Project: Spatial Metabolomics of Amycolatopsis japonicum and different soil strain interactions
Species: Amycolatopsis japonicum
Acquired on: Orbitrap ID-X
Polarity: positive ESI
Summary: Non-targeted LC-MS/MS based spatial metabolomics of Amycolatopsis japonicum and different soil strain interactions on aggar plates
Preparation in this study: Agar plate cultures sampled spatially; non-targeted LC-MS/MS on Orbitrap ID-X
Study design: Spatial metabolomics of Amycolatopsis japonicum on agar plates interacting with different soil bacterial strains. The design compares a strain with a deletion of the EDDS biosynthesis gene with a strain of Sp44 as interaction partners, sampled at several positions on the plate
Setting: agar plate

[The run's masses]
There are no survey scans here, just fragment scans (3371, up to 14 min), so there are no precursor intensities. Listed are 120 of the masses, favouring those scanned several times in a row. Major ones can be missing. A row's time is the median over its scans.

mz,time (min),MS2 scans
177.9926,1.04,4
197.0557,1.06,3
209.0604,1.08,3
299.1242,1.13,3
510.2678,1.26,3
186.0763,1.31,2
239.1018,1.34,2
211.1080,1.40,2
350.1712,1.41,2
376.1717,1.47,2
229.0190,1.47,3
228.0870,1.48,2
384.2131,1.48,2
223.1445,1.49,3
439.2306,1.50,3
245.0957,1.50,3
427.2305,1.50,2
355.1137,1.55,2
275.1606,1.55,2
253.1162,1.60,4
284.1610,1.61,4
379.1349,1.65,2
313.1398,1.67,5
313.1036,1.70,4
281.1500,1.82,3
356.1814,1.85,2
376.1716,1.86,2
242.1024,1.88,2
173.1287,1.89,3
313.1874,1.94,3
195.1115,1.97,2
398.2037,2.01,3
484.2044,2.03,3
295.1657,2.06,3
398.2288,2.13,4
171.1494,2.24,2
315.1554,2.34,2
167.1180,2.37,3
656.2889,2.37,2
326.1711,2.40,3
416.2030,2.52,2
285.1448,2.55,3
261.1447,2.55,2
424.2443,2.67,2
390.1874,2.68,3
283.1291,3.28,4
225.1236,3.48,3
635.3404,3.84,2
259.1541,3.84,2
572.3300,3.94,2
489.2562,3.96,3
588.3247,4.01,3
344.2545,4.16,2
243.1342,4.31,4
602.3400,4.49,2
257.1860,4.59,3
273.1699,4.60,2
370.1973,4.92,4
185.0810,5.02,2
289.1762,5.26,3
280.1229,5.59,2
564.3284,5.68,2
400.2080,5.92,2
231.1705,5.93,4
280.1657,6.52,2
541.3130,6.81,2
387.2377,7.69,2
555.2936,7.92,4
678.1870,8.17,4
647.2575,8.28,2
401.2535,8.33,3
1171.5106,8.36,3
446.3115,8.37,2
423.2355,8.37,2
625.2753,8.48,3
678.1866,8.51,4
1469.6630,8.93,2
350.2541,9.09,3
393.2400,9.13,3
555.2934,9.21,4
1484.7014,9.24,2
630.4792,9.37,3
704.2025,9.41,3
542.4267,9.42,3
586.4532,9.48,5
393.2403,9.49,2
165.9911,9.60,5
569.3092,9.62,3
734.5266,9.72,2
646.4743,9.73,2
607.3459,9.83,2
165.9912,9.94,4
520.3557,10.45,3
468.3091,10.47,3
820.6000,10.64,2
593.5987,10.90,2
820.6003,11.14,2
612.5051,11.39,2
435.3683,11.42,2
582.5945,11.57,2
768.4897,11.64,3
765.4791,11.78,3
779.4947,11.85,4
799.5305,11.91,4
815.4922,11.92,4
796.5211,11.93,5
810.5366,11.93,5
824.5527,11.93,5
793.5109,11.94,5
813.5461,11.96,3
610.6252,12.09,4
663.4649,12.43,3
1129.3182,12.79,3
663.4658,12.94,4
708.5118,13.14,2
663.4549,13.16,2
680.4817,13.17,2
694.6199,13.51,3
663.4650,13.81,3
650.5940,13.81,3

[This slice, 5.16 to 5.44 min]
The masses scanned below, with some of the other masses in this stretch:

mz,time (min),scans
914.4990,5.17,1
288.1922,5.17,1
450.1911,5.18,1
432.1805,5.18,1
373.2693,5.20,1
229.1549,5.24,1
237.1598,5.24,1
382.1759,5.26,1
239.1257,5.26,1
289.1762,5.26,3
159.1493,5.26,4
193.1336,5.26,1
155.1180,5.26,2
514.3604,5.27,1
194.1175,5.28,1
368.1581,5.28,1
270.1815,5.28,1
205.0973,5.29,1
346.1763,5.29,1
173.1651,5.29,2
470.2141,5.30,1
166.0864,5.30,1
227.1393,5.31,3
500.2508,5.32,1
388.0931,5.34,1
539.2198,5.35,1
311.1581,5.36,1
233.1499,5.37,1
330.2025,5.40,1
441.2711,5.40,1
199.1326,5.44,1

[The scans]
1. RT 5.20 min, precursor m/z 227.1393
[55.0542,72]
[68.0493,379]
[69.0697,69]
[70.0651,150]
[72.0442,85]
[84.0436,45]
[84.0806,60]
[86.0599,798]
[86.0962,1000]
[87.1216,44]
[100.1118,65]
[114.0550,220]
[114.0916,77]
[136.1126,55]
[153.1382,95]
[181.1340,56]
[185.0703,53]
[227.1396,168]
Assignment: Tentative: cyclo(L-Leu-L-4-Hyp) (C11H18N2O3, [M+H]+), C(C(C)C)C1NC(=O)C2CC(O)CN2C1=O, or a close isomer.
Assigned peaks: m/z 227.1396 C11H19N2O3+ (precursor); m/z 181.1340 C10H17N2O+ (loss of CH2O2); m/z 153.1382 C9H17N2+ (loss of C2H2O3); m/z 136.1126 C9H14N+ (loss of C2H5NO3); m/z 114.0916 C6H12NO+; m/z 114.0550 C5H8NO2+; m/z 86.0962 C5H12N+; m/z 86.0599 C4H8NO+; m/z 72.0442 C3H6NO+; m/z 70.0651 C4H8N+; m/z 69.0697 C5H9+; m/z 68.0493 C4H6N+

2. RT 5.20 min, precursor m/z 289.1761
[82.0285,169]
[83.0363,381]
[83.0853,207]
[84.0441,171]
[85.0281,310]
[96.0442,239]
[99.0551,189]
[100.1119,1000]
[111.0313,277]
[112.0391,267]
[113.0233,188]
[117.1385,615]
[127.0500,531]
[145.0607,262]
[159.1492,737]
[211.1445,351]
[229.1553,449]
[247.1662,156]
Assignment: C13H25N2O5+; most likely C13H24N2O5 as [M+H]+. No structure assigned.
Assigned peaks: m/z 229.1553 C11H21N2O3+ (loss of C2H4O2); m/z 211.1445 C11H19N2O2+ (loss of C2H6O3); m/z 159.1492 C8H19N2O+; m/z 145.0607 C5H9N2O3+; m/z 127.0500 C5H7N2O2+; m/z 117.1385 C6H17N2+; m/z 113.0233 C5H5O3+; m/z 112.0391 C5H6NO2+; m/z 111.0313 C5H5NO2+•; m/z 100.1119 C6H14N+; m/z 99.0551 C4H7N2O+; m/z 96.0442 C5H6NO+; m/z 85.0281 C4H5O2+; m/z 84.0441 C4H6NO+; m/z 83.0853 C6H11+; m/z 82.0285 C4H4NO+

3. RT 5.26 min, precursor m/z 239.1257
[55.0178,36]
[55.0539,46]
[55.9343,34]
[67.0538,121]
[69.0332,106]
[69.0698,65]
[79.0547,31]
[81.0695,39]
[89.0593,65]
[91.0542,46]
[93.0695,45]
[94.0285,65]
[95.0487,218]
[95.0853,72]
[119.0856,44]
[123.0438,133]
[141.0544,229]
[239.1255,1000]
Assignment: C11H20NaO4+; most likely C11H20O4 as [M+Na]+. No structure assigned.
Candidates for C11H20O4 [M+Na]+, with the chance of each: Dimethyl azelate, COC(=O)CCCCCCCC(=O)OC (7%); 10-Methoxy-10-oxodecanoic acid, COC(=O)CCCCCCCCC(=O)O (7%); something else (86%)
Assigned peaks: m/z 239.1255 C11H20NaO4+ (precursor); m/z 141.0544 C7H9O3+; m/z 123.0438 C7H7O2+; m/z 119.0856 C9H11+; m/z 95.0853 C7H11+; m/z 95.0487 C6H7O+; m/z 93.0695 C7H9+; m/z 91.0542 C7H7+; m/z 89.0593 C4H9O2+; m/z 81.0695 C6H9+; m/z 79.0547 C6H7+; m/z 69.0698 C5H9+; m/z 69.0332 C4H5O+; m/z 67.0538 C5H7+; m/z 55.0539 C4H7+; m/z 55.0178 C3H3O+

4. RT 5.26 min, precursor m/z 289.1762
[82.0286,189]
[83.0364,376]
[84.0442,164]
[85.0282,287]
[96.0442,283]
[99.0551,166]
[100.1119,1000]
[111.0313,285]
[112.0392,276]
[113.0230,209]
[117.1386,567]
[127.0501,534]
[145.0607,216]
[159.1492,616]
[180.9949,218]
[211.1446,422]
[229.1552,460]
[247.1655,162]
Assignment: C13H25N2O5+; most likely C13H24N2O5 as [M+H]+. No structure assigned.
Assigned peaks: m/z 247.1655 C11H23N2O4+ (loss of C2H2O); m/z 229.1552 C11H21N2O3+ (loss of C2H4O2); m/z 211.1446 C11H19N2O2+ (loss of C2H6O3); m/z 159.1492 C8H19N2O+; m/z 145.0607 C5H9N2O3+; m/z 127.0501 C5H7N2O2+; m/z 117.1386 C6H17N2+; m/z 113.0230 C5H5O3+; m/z 112.0392 C5H6NO2+; m/z 111.0313 C5H5NO2+•; m/z 100.1119 C6H14N+; m/z 99.0551 C4H7N2O+; m/z 96.0442 C5H6NO+; m/z 85.0282 C4H5O2+; m/z 84.0442 C4H6NO+; m/z 82.0286 C4H4NO+

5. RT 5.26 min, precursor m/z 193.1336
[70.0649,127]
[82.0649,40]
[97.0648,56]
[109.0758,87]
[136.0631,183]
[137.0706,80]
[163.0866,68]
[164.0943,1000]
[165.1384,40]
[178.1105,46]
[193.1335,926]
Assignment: C11H17N2O+; most likely C11H16N2O as [M+H]+. No structure assigned.
Candidates for C11H16N2O [M+H]+, with the chance of each: Le-pyrrolopyrazine C, CCC(C)c1ncc2n(c1=O)CCC2 (36%); something else (64%)
Assigned peaks: m/z 193.1335 C11H17N2O+ (precursor); m/z 165.1384 C10H17N2+ (loss of CO); m/z 164.0943 C9H12N2O+•; m/z 163.0866 C9H11N2O+ (loss of C2H6); m/z 137.0706 C7H9N2O+ (loss of C4H8); m/z 136.0631 C7H8N2O+•; m/z 109.0758 C6H9N2+ (loss of C5H8O); m/z 97.0648 C6H9O+ (loss of C5H8N2); m/z 82.0649 C5H8N+; m/z 70.0649 C4H8N+

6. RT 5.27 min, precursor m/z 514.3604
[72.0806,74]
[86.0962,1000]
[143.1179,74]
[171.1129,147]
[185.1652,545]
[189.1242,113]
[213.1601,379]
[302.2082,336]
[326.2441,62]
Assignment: C25H48N5O6+; most likely C25H47N5O6 as [M+H]+. No structure assigned.
Assigned peaks: m/z 326.2441 C17H32N3O3+; m/z 213.1601 C11H21N2O2+; m/z 189.1242 C8H17N2O3+; m/z 185.1652 C10H21N2O+; m/z 171.1129 C8H15N2O2+; m/z 143.1179 C7H15N2O+; m/z 86.0962 C5H12N+; m/z 72.0806 C4H10N+

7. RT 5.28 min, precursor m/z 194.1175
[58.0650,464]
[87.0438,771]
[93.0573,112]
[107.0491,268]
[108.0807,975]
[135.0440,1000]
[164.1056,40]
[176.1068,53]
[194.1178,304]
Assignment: Composition C11H16NO2+; not identified further.
Assigned peaks: m/z 194.1178 C11H16NO2+ (precursor); m/z 176.1068 C11H14NO+ (loss of H2O); m/z 135.0440 C8H7O2+ (loss of C3H9N); m/z 108.0807 C7H10N+ (loss of C4H6O2); m/z 107.0491 C7H7O+ (loss of C4H9NO); m/z 93.0573 C6H7N+•; m/z 87.0438 C4H7O2+; m/z 58.0650 C3H8N+

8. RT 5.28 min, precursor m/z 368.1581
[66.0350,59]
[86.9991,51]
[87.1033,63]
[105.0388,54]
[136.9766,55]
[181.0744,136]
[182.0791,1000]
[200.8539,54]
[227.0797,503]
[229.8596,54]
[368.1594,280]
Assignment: Ranked ion formulas (unconfirmed): C18H21F3N3O2+, score 0.45. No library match.

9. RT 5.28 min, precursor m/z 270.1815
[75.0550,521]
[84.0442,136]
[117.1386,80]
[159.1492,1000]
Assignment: Best ion formula, uncertain: C13H24N3O3+.
Assigned peaks: m/z 159.1492 C8H19N2O+; m/z 117.1386 C6H17N2+; m/z 84.0442 C4H6NO+; m/z 75.0550 C2H7N2O+

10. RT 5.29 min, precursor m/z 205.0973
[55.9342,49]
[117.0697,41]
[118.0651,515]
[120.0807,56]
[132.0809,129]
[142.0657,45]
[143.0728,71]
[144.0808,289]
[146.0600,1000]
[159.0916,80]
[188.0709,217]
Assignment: C11H13N2O2+; most likely C11H12N2O2 as [M+H]+. No structure assigned. Likely class: Indoles and derivatives.
Assigned peaks: m/z 188.0709 C11H10NO2+ (loss of NH3); m/z 159.0916 C10H11N2+ (loss of CH2O2); m/z 146.0600 C9H8NO+ (loss of C2H5NO); m/z 144.0808 C10H10N+ (loss of CH3NO2); m/z 142.0657 C10H8N+ (loss of CH5NO2); m/z 132.0809 C9H10N+ (loss of C2H3NO2); m/z 120.0807 C8H10N+ (loss of C3H3NO2); m/z 118.0651 C8H8N+ (loss of C3H5NO2); m/z 117.0697 C9H9+ (loss of C2H4N2O2)

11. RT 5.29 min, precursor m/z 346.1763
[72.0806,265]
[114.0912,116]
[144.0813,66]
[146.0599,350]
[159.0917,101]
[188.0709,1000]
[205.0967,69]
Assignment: C18H24N3O4+; most likely C18H23N3O4 as [M+H]+. No structure assigned.
Candidates for C18H23N3O4 [M+H]+, with the chance of each: CC(=O)NC(C(=O)NC(Cc1c[nH]c2ccccc12)C(=O)O)C(C)C (in silico) (16%); something else (84%)
Assigned peaks: m/z 205.0967 C11H13N2O2+; m/z 188.0709 C11H10NO2+; m/z 159.0917 C10H11N2+; m/z 146.0599 C9H8NO+; m/z 144.0813 C10H10N+; m/z 114.0912 C6H12NO+; m/z 72.0806 C4H10N+

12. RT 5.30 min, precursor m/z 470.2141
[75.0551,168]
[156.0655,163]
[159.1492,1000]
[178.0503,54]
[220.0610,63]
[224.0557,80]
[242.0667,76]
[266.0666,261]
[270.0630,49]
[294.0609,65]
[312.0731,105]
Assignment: By mass alone: 159.1492 C8H19N2O+, 156.0655 C7H10NO3+, 75.0551 C2H7N2O+. Formula: undetermined. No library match.

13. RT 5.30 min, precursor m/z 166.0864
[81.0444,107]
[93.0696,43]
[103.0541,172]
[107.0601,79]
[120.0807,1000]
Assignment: C9H11NO2, seen as [M+H]+. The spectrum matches Phenylalanine, NC(Cc1ccccc1)C(=O)O (MSI level 2).
Assigned peaks: m/z 120.0807 C8H10N+ (loss of CH2O2); m/z 103.0541 C8H7+ (loss of CH5NO2); m/z 93.0696 C7H9+ (loss of C2H3NO2)

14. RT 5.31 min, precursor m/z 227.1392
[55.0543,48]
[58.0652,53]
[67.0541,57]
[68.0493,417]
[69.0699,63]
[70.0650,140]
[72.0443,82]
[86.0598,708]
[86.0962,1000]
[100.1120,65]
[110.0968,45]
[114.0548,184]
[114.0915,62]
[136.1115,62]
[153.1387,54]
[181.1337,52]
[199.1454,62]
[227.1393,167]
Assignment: Tentative: cyclo(L-Leu-L-4-Hyp) (C11H18N2O3, [M+H]+), C1(=O)NC(CC(C)C)C(=O)N2CC(O)CC12, or a close isomer.
Assigned peaks: m/z 227.1393 C11H19N2O3+ (precursor); m/z 181.1337 C10H17N2O+ (loss of CH2O2); m/z 153.1387 C9H17N2+ (loss of C2H2O3); m/z 136.1115 C9H14N+ (loss of C2H5NO3); m/z 114.0915 C6H12NO+; m/z 114.0548 C5H8NO2+; m/z 110.0968 C7H12N+; m/z 86.0962 C5H12N+; m/z 86.0598 C4H8NO+; m/z 72.0443 C3H6NO+; m/z 70.0650 C4H8N+; m/z 69.0699 C5H9+; m/z 68.0493 C4H6N+; m/z 67.0541 C5H7+; m/z 58.0652 C3H8N+

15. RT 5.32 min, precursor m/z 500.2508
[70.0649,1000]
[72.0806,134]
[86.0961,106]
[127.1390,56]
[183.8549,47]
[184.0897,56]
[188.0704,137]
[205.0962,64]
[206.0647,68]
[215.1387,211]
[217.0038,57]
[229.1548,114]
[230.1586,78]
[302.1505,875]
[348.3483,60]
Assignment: Best ion formula, uncertain: C25H34N5O6+.
Candidates for C25H33N5O6 [M+H]+, with the chance of each: CC(O)C(NC(=O)C1CCCN1)C(=O)N1CCCC1C(=O)NC(Cc1c[nH]c2ccccc12)C(=O)O (in silico) (9%); CCC(NC(=O)C(C)NC(C)=O)C(=O)N1CCCC1C(=O)NC(Cc1c[nH]c2ccccc12)C(=O)O (in silico) (3%); something else (88%)
Assigned peaks: m/z 302.1505 C16H20N3O3+; m/z 229.1548 C11H21N2O3+; m/z 215.1387 C10H19N2O3+; m/z 205.0962 C11H13N2O2+; m/z 188.0704 C11H10NO2+; m/z 86.0961 C5H12N+; m/z 72.0806 C4H10N+; m/z 70.0649 C4H8N+

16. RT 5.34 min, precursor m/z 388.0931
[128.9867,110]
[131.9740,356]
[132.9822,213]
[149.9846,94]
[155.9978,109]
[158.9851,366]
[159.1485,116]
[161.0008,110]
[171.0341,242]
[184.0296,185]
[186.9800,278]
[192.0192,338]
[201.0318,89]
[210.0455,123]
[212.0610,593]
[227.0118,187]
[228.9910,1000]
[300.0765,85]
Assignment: Losses from the precursor: C6H8O6 to 212.0610. Formula: undetermined. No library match.

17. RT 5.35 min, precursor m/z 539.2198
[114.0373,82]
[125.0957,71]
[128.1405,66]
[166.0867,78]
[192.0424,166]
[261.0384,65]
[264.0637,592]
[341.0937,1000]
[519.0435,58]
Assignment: By mass alone: 166.0867 C9H12NO2+, 125.0957 C8H13O+. Formula: undetermined. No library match.

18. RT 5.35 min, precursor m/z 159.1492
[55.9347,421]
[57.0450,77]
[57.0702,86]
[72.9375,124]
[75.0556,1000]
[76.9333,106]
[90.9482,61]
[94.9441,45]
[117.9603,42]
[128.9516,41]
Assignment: C8H19N2O+; most likely C8H18N2O as [M+H]+. No structure assigned.
Assigned peaks: m/z 75.0556 C2H7N2O+ (loss of C6H12); m/z 57.0702 C4H9+; m/z 57.0450 C2H5N2+

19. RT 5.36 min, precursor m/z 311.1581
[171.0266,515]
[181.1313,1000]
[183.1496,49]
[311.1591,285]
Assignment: Composition C13H24N2NaO5+; not identified further.
Assigned peaks: m/z 311.1591 C13H24N2NaO5+ (precursor); m/z 183.1496 C10H19N2O+; m/z 181.1313 C8H18N2NaO+; m/z 171.0266 C5H8NaO5+

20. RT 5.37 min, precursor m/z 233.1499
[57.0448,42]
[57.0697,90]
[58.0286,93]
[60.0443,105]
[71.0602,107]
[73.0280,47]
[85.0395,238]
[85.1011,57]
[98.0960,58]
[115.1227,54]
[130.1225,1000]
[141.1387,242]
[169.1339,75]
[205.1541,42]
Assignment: C10H21N2O4+; most likely C10H20N2O4 as [M+H]+. No structure assigned. Likely class: Carboxylic acids and derivatives.
Candidates for C10H20N2O4 [M+H]+, with the chance of each: CCCCCCN(C=O)NC(CO)C(=O)O (in silico) (12%); something else (88%)
Assigned peaks: m/z 205.1541 C9H21N2O3+ (loss of CO); m/z 169.1339 C9H17N2O+ (loss of CH2O2 + H2O); m/z 141.1387 C8H17N2+ (loss of C2H4O4); m/z 130.1225 C7H16NO+; m/z 115.1227 C6H15N2+; m/z 98.0960 C6H12N+; m/z 85.1011 C6H13+; m/z 85.0395 C3H5N2O+; m/z 73.0280 C3H5O2+; m/z 71.0602 C3H7N2+; m/z 60.0443 C2H6NO+; m/z 58.0286 C2H4NO+; m/z 57.0697 C4H9+; m/z 57.0448 C2H5N2+

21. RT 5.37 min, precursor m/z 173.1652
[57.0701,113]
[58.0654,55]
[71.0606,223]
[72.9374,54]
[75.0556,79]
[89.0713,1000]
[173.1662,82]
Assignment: Best ion formula, uncertain: C9H21N2O+.
Assigned peaks: m/z 173.1662 C9H21N2O+ (precursor); m/z 89.0713 C3H9N2O+ (loss of C6H12); m/z 75.0556 C2H7N2O+ (loss of C7H14); m/z 71.0606 C3H7N2+; m/z 58.0654 C3H8N+; m/z 57.0701 C4H9+

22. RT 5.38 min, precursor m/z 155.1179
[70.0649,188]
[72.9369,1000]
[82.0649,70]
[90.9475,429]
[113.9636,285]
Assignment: Best ion formula, uncertain: C8H15N2O+. Some main peaks are unassigned, so the spectrum may be mixed.

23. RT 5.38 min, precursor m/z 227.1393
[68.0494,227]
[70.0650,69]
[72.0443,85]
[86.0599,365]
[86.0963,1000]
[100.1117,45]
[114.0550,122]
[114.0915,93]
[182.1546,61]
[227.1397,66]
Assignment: [M+H]+ of C11H18N2O3. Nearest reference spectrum cyclo(L-Leu-L-4-Hyp), CC(C)CC1NC(=O)C2CC(O)CN2C1=O; the fit is partial, so an isomer is as likely.
Assigned peaks: m/z 227.1397 C11H19N2O3+ (precursor); m/z 114.0915 C6H12NO+; m/z 114.0550 C5H8NO2+; m/z 86.0963 C5H12N+; m/z 86.0599 C4H8NO+; m/z 72.0443 C3H6NO+; m/z 70.0650 C4H8N+; m/z 68.0494 C4H6N+

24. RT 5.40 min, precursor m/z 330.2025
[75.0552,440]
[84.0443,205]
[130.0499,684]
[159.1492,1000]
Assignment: C15H28N3O5+; most likely C15H27N3O5 as [M+H]+. No structure assigned.
Assigned peaks: m/z 159.1492 C8H19N2O+; m/z 130.0499 C5H8NO3+; m/z 84.0443 C4H6NO+; m/z 75.0552 C2H7N2O+

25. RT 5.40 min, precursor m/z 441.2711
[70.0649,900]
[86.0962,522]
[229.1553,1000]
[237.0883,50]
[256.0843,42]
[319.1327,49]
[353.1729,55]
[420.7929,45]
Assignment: C21H37N4O6+; most likely C21H36N4O6 as [M+H]+. No structure assigned.
Assigned peaks: m/z 229.1553 C11H21N2O3+; m/z 86.0962 C5H12N+; m/z 70.0649 C4H8N+

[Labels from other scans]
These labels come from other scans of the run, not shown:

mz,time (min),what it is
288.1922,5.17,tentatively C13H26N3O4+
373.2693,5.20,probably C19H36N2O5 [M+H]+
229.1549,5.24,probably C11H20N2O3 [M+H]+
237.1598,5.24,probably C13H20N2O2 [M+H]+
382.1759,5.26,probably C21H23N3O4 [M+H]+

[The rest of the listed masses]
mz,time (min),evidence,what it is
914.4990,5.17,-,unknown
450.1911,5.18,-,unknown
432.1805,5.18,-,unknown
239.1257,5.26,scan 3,probably C11H20O4 [M+Na]+
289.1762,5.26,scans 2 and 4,probably C13H24N2O5 [M+H]+
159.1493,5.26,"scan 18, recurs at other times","probably C8H18N2O [M+H]+ (perhaps background, or a peak's tail)"
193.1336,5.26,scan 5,probably C11H16N2O [M+H]+
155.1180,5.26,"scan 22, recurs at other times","tentatively C8H15N2O+ (the spectrum may be mixed) (perhaps background, or a peak's tail)"
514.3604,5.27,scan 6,probably C25H47N5O6 [M+H]+
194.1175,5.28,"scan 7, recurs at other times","C11H16NO2+ (perhaps background, or a peak's tail)"
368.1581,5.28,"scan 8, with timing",probably [M+Na]+ of the molecule that gives 346.1763 (C18H23N3O4)
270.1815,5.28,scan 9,tentatively C13H24N3O3+
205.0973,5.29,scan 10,probably C11H12N2O2 [M+H]+
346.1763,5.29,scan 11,probably C18H23N3O4 [M+H]+
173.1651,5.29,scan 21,tentatively C9H21N2O+
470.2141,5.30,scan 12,unknown
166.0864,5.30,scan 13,"putatively Phenylalanine, C9H11NO2 [M+H]+"
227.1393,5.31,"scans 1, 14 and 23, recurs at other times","tentatively cyclo(L-Leu-L-4-Hyp) or an isomer, C11H18N2O3 [M+H]+ (perhaps background, or a peak's tail)"
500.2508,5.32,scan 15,tentatively C25H34N5O6+
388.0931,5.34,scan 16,unknown
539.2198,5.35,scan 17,unknown
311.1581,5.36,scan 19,C13H24N2NaO5+
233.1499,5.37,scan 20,probably C10H20N2O4 [M+H]+
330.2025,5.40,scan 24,probably C15H27N3O5 [M+H]+
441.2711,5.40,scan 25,probably C21H36N4O6 [M+H]+
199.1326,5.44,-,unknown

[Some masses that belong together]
- At 5.29 min, 2 masses probably come from one molecule, C18H23N3O4: 346.1763 [M+H]+ and 368.1581 [M+Na]+.